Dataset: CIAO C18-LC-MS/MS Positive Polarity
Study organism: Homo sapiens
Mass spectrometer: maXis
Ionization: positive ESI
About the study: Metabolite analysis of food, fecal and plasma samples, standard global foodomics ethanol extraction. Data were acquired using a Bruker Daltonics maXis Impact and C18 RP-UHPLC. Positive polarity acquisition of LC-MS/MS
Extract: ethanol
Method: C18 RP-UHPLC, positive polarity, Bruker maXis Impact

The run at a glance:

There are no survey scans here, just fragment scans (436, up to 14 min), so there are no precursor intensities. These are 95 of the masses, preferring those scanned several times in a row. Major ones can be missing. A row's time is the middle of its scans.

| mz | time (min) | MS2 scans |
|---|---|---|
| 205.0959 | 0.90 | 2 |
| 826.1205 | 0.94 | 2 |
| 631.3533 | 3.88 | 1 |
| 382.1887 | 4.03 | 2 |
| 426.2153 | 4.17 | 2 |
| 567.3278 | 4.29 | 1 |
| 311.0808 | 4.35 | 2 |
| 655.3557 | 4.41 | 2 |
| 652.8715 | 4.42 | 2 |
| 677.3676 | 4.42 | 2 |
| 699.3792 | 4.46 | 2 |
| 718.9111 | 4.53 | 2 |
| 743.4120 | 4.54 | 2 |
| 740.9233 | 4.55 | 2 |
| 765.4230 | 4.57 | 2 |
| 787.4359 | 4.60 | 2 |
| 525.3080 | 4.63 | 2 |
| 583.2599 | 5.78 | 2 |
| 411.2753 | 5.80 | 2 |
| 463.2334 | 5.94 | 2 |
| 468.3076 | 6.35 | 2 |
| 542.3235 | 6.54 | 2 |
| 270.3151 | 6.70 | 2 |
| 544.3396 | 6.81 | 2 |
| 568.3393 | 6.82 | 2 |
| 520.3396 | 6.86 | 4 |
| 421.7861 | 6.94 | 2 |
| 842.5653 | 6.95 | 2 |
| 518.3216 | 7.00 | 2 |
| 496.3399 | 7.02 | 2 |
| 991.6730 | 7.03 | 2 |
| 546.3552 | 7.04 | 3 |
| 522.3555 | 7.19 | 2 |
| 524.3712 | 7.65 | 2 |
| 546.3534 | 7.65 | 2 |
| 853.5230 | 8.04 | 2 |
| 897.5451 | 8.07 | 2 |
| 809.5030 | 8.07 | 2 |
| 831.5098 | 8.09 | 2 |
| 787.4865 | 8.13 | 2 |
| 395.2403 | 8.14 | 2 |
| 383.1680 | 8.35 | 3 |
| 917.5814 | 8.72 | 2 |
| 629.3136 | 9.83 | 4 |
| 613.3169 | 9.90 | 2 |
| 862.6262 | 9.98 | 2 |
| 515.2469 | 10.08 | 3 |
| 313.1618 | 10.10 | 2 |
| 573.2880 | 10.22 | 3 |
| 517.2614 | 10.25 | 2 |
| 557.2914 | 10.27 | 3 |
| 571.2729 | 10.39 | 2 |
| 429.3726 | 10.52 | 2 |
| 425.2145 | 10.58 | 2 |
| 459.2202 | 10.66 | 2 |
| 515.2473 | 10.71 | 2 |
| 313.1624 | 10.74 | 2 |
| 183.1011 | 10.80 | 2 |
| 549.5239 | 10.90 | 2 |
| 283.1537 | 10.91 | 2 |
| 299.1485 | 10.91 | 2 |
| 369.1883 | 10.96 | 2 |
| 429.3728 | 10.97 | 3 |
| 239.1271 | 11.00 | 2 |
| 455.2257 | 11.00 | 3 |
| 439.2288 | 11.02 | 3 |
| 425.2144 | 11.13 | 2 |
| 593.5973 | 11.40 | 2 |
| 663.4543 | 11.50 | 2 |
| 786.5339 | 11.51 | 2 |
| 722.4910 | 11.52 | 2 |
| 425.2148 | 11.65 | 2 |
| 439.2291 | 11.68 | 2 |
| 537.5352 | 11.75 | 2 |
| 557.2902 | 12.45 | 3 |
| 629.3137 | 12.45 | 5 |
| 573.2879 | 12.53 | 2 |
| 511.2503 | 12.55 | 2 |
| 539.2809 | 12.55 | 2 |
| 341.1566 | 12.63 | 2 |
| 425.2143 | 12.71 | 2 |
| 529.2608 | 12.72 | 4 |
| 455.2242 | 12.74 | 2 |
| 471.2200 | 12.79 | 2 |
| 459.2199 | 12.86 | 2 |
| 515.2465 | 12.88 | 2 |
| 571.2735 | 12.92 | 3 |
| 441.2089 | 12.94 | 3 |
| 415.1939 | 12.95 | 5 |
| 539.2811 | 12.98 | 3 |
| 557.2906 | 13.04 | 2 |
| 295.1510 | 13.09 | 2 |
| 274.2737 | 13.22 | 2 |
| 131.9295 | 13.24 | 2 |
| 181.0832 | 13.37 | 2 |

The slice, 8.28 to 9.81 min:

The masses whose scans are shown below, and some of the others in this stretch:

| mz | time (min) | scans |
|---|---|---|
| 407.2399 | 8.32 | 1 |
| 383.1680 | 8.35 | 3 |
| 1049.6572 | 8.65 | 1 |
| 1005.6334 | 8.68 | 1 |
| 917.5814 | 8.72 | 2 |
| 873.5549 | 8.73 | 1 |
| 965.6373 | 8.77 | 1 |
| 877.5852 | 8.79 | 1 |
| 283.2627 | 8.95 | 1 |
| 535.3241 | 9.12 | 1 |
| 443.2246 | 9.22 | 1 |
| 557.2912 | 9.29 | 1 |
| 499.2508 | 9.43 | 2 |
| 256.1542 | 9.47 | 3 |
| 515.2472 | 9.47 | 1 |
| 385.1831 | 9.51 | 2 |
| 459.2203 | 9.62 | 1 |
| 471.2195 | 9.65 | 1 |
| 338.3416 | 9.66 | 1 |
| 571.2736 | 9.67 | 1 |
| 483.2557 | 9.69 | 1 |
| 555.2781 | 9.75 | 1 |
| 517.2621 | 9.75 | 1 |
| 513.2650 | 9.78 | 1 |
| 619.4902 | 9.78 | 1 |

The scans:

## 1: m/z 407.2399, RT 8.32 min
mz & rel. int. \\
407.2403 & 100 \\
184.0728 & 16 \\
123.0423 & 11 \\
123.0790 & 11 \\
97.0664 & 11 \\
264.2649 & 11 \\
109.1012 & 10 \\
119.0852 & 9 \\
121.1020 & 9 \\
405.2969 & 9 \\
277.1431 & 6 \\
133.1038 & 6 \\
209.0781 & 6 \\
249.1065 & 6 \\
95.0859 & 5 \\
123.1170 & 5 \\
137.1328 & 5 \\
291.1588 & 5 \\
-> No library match. No formula scored well. By mass alone: 137.1328 C10H17+, 123.1170 C9H15+, 119.0852 C9H11+, 109.1012 C8H13+, 95.0859 C7H11+.

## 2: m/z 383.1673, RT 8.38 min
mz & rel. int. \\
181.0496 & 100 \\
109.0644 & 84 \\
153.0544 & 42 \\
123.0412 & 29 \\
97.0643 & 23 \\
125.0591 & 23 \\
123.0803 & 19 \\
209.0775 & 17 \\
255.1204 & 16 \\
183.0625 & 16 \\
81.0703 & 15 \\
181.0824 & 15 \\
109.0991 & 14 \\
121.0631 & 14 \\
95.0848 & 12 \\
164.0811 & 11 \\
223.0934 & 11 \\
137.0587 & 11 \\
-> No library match. No formula scored well. By mass alone: 153.0544 C8H9O3+, 109.0644 C7H9O+, 81.0703 C6H9+.

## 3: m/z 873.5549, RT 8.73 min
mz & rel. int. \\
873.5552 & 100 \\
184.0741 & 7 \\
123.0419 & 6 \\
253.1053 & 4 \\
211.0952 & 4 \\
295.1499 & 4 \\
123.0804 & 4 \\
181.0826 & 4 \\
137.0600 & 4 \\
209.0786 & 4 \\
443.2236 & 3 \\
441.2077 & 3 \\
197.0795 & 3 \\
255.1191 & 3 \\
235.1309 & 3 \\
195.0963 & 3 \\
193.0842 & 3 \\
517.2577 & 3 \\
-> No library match. No formula scored well.

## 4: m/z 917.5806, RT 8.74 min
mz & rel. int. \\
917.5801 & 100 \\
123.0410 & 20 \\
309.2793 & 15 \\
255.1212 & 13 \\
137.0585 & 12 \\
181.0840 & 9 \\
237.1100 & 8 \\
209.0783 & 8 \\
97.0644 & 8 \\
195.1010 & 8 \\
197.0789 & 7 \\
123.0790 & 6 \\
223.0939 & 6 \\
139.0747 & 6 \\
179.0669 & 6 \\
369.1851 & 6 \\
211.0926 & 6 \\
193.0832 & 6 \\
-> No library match. No formula scored well. By mass alone: 97.0644 C6H9O+.

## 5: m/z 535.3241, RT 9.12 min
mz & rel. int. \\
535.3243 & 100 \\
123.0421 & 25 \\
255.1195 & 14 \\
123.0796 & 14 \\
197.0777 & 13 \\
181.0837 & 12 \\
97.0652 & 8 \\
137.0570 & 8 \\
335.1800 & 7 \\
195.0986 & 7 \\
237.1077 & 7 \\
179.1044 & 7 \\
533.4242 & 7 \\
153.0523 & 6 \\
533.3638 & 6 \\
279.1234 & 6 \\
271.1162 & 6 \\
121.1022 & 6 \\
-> C28H48NaO8+; most likely C28H48O8 as [M+Na]+. No structure assigned. This ion alone may not settle the call. (p = 0.77).
Fragment ions:
- 97.0652 C6H9O+
- 153.0523 C6H10NaO3+
- 179.1044 C9H16NaO2+
- 279.1234 C15H19O5+
- 535.3243 C28H48NaO8+ (precursor)

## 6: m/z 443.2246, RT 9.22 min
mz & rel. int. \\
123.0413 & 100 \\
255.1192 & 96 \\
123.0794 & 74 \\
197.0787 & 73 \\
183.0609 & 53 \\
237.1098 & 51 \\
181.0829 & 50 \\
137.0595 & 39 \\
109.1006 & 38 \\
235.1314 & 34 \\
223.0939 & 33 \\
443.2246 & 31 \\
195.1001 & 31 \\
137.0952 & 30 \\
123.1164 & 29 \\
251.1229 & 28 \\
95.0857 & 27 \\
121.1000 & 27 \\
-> C20H36NaO9+; most likely C20H36O9 as [M+Na]+. No structure assigned. (p = 0.70).
Fragment ions:
- 95.0857 C7H11+
- 109.1006 C8H13+
- 123.1164 C9H15+
- 137.0952 C9H13O+
- 223.0939 C10H16NaO4+
- 235.1314 C12H20NaO3+
- 443.2246 C20H36NaO9+ (precursor)

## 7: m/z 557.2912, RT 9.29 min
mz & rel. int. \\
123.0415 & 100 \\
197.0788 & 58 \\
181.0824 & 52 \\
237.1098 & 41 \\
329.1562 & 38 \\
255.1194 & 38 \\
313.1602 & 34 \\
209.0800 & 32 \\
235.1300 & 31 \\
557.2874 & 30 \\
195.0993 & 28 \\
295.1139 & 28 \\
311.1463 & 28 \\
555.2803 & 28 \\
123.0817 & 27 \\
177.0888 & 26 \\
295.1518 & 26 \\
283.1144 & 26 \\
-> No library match. No formula scored well.

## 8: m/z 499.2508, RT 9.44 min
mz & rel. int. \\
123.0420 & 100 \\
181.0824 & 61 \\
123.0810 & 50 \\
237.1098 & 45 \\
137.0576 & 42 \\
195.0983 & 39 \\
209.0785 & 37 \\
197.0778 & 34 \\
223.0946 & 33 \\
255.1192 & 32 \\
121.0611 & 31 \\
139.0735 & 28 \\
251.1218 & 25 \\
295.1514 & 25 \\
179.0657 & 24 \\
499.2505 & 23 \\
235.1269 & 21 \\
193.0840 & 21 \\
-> C23H40NaO10+; most likely C23H40O10 as [M+Na]+. No structure assigned. A better scan would help confirm this. (p = 0.71).
Fragment ions:
- 139.0735 C6H12NaO2+
- 223.0946 C10H16NaO4+
- 295.1514 C14H24NaO5+
- 499.2505 C23H40NaO10+ (precursor)

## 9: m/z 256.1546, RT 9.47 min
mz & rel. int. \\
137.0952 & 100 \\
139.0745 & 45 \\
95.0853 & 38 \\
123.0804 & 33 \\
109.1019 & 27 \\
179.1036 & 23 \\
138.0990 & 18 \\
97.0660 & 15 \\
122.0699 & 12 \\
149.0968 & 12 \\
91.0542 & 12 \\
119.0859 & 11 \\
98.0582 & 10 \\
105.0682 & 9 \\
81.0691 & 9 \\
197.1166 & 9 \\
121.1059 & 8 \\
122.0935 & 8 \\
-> Tentative composition C13H22NO4+. A better scan would help confirm this. (p = 0.89).
Fragment ions:
- 81.0691 C6H9+
- 91.0542 C7H7+
- 95.0853 C7H11+
- 109.1019 C8H13+
- 119.0859 C9H11+
- 137.0952 C9H13O+
- 139.0745 C8H11O2+
- 149.0968 C10H13O+
- 197.1166 C11H17O3+ (loss of C2H5NO)

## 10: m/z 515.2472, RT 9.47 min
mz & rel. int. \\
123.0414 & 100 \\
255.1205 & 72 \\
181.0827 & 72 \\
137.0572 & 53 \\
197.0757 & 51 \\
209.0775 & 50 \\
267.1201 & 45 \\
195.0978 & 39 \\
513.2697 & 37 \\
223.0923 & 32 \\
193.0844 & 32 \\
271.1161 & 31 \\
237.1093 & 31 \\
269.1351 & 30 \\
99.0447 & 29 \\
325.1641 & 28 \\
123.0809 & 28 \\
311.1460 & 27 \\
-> Tentative composition C23H40NaO11+. A better scan would help confirm this. (p = 0.73).
Fragment ions:
- 99.0447 C5H7O2+
- 267.1201 C12H20NaO5+
- 269.1351 C12H22NaO5+
- 271.1161 C11H20NaO6+
- 311.1460 C14H24NaO6+
- 325.1641 C17H25O6+

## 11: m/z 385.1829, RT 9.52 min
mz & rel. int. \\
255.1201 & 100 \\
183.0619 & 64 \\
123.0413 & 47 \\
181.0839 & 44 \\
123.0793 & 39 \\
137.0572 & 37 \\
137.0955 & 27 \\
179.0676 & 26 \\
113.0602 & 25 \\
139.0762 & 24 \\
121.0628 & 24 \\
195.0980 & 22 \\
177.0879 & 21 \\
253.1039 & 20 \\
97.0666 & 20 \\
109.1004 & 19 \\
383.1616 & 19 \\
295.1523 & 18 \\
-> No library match. No formula scored well. By mass alone: 113.0602 C6H9O2+.

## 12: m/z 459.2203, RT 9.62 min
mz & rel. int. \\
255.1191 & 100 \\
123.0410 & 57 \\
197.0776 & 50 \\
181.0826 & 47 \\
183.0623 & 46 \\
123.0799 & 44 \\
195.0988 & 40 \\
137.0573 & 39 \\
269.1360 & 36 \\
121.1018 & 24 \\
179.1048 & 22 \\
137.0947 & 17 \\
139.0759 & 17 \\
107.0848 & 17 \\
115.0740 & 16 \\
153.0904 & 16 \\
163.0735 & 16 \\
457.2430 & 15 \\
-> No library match. No formula scored well. By mass alone: 139.0759 C8H11O2+, 121.1018 C9H13+.

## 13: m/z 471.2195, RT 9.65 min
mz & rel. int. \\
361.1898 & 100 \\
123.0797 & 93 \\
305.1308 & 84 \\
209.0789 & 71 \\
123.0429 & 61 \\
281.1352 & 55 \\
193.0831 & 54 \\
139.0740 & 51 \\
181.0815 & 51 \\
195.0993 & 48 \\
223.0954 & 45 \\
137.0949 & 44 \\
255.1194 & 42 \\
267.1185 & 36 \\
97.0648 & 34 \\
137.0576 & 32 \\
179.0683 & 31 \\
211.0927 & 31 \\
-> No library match. No formula scored well. By mass alone: 97.0648 C6H9O+.

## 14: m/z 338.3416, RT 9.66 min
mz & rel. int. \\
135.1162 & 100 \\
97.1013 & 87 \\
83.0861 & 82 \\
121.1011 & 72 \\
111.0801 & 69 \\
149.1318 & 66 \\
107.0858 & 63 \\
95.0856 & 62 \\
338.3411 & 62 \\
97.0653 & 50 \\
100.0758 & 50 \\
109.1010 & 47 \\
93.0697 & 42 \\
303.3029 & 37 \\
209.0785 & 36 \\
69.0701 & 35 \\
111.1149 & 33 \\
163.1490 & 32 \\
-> C22H44NO+; most likely C22H43NO as [M+H]+. No structure assigned. (p = 0.95).
Fragment ions:
- 69.0701 C5H9+
- 83.0861 C6H11+
- 93.0697 C7H9+
- 95.0856 C7H11+
- 97.0653 C6H9O+
- 97.1013 C7H13+
- 100.0758 C5H10NO+
- 107.0858 C8H11+
- 109.1010 C8H13+
- 111.0801 C7H11O+
- 121.1011 C9H13+
- 135.1162 C10H15+
- 149.1318 C11H17+
- 163.1490 C12H19+
- 338.3411 C22H44NO+ (precursor)

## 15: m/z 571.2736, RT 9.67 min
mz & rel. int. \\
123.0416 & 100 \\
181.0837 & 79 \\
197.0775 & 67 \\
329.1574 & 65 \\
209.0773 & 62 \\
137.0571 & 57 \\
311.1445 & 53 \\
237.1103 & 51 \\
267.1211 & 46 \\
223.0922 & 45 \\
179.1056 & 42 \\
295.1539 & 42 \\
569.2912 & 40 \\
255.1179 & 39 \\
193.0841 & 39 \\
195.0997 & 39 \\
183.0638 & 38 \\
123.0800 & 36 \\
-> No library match. No formula scored well.

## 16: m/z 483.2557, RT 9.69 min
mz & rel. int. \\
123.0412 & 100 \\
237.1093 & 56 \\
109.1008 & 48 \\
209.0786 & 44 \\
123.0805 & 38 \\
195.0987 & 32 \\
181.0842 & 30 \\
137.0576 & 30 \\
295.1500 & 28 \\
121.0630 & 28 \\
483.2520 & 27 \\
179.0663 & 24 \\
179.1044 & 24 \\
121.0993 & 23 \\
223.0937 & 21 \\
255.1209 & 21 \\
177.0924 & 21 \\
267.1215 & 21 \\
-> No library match. No formula scored well. By mass alone: 109.1008 C8H13+.

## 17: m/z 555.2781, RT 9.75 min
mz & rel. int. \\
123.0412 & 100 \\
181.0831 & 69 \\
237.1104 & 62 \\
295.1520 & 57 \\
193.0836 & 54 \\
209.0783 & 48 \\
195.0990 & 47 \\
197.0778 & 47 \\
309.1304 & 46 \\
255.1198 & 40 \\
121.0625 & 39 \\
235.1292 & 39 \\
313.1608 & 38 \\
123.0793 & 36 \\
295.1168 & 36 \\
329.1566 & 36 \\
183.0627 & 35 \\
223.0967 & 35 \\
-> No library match. No formula scored well.

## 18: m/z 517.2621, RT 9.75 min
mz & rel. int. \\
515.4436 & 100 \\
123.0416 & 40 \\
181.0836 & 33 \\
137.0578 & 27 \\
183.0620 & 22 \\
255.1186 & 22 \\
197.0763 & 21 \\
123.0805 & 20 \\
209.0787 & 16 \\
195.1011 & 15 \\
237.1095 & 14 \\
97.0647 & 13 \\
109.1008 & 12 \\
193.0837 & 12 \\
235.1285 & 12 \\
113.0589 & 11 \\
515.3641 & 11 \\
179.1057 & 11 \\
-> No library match. No formula scored well. By mass alone: 109.1008 C8H13+, 97.0647 C6H9O+.

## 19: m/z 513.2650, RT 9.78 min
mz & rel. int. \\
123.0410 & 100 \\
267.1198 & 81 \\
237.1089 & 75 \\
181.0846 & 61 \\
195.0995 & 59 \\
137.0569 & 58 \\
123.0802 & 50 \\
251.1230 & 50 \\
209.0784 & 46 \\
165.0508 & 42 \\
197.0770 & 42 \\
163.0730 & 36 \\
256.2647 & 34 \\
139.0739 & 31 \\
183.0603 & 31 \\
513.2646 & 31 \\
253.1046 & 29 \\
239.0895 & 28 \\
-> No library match. No formula scored well.

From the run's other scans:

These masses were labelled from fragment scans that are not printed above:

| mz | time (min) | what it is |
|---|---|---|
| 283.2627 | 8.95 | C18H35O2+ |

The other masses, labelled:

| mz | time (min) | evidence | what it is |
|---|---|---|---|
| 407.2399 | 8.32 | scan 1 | unknown |
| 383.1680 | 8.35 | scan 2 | unknown |
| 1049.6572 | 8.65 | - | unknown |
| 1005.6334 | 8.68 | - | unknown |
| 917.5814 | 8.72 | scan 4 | unknown |
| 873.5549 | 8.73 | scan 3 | unknown |
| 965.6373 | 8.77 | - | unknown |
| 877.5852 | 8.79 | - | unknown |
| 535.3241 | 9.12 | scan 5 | probably C28H48O8 [M+Na]+ |
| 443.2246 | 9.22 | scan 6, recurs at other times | probably C20H36O9 [M+Na]+ (perhaps background, or a peak's tail) |
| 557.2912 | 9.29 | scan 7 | unknown |
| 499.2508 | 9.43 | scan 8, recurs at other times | probably C23H40O10 [M+Na]+ (perhaps background, or a peak's tail) |
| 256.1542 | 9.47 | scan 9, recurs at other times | tentatively C13H22NO4+ (perhaps background, or a peak's tail) |
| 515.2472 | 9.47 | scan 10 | tentatively C23H40NaO11+ |
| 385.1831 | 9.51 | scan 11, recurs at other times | unknown (perhaps background, or a peak's tail) |
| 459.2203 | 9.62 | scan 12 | unknown |
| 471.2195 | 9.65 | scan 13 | unknown |
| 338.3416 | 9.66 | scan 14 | probably C22H43NO [M+H]+ |
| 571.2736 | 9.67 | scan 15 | unknown |
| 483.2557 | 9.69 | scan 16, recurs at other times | unknown (perhaps background, or a peak's tail) |
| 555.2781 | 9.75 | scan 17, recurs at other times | unknown (perhaps background, or a peak's tail) |
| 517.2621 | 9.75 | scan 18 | unknown |
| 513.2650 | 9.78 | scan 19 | unknown |
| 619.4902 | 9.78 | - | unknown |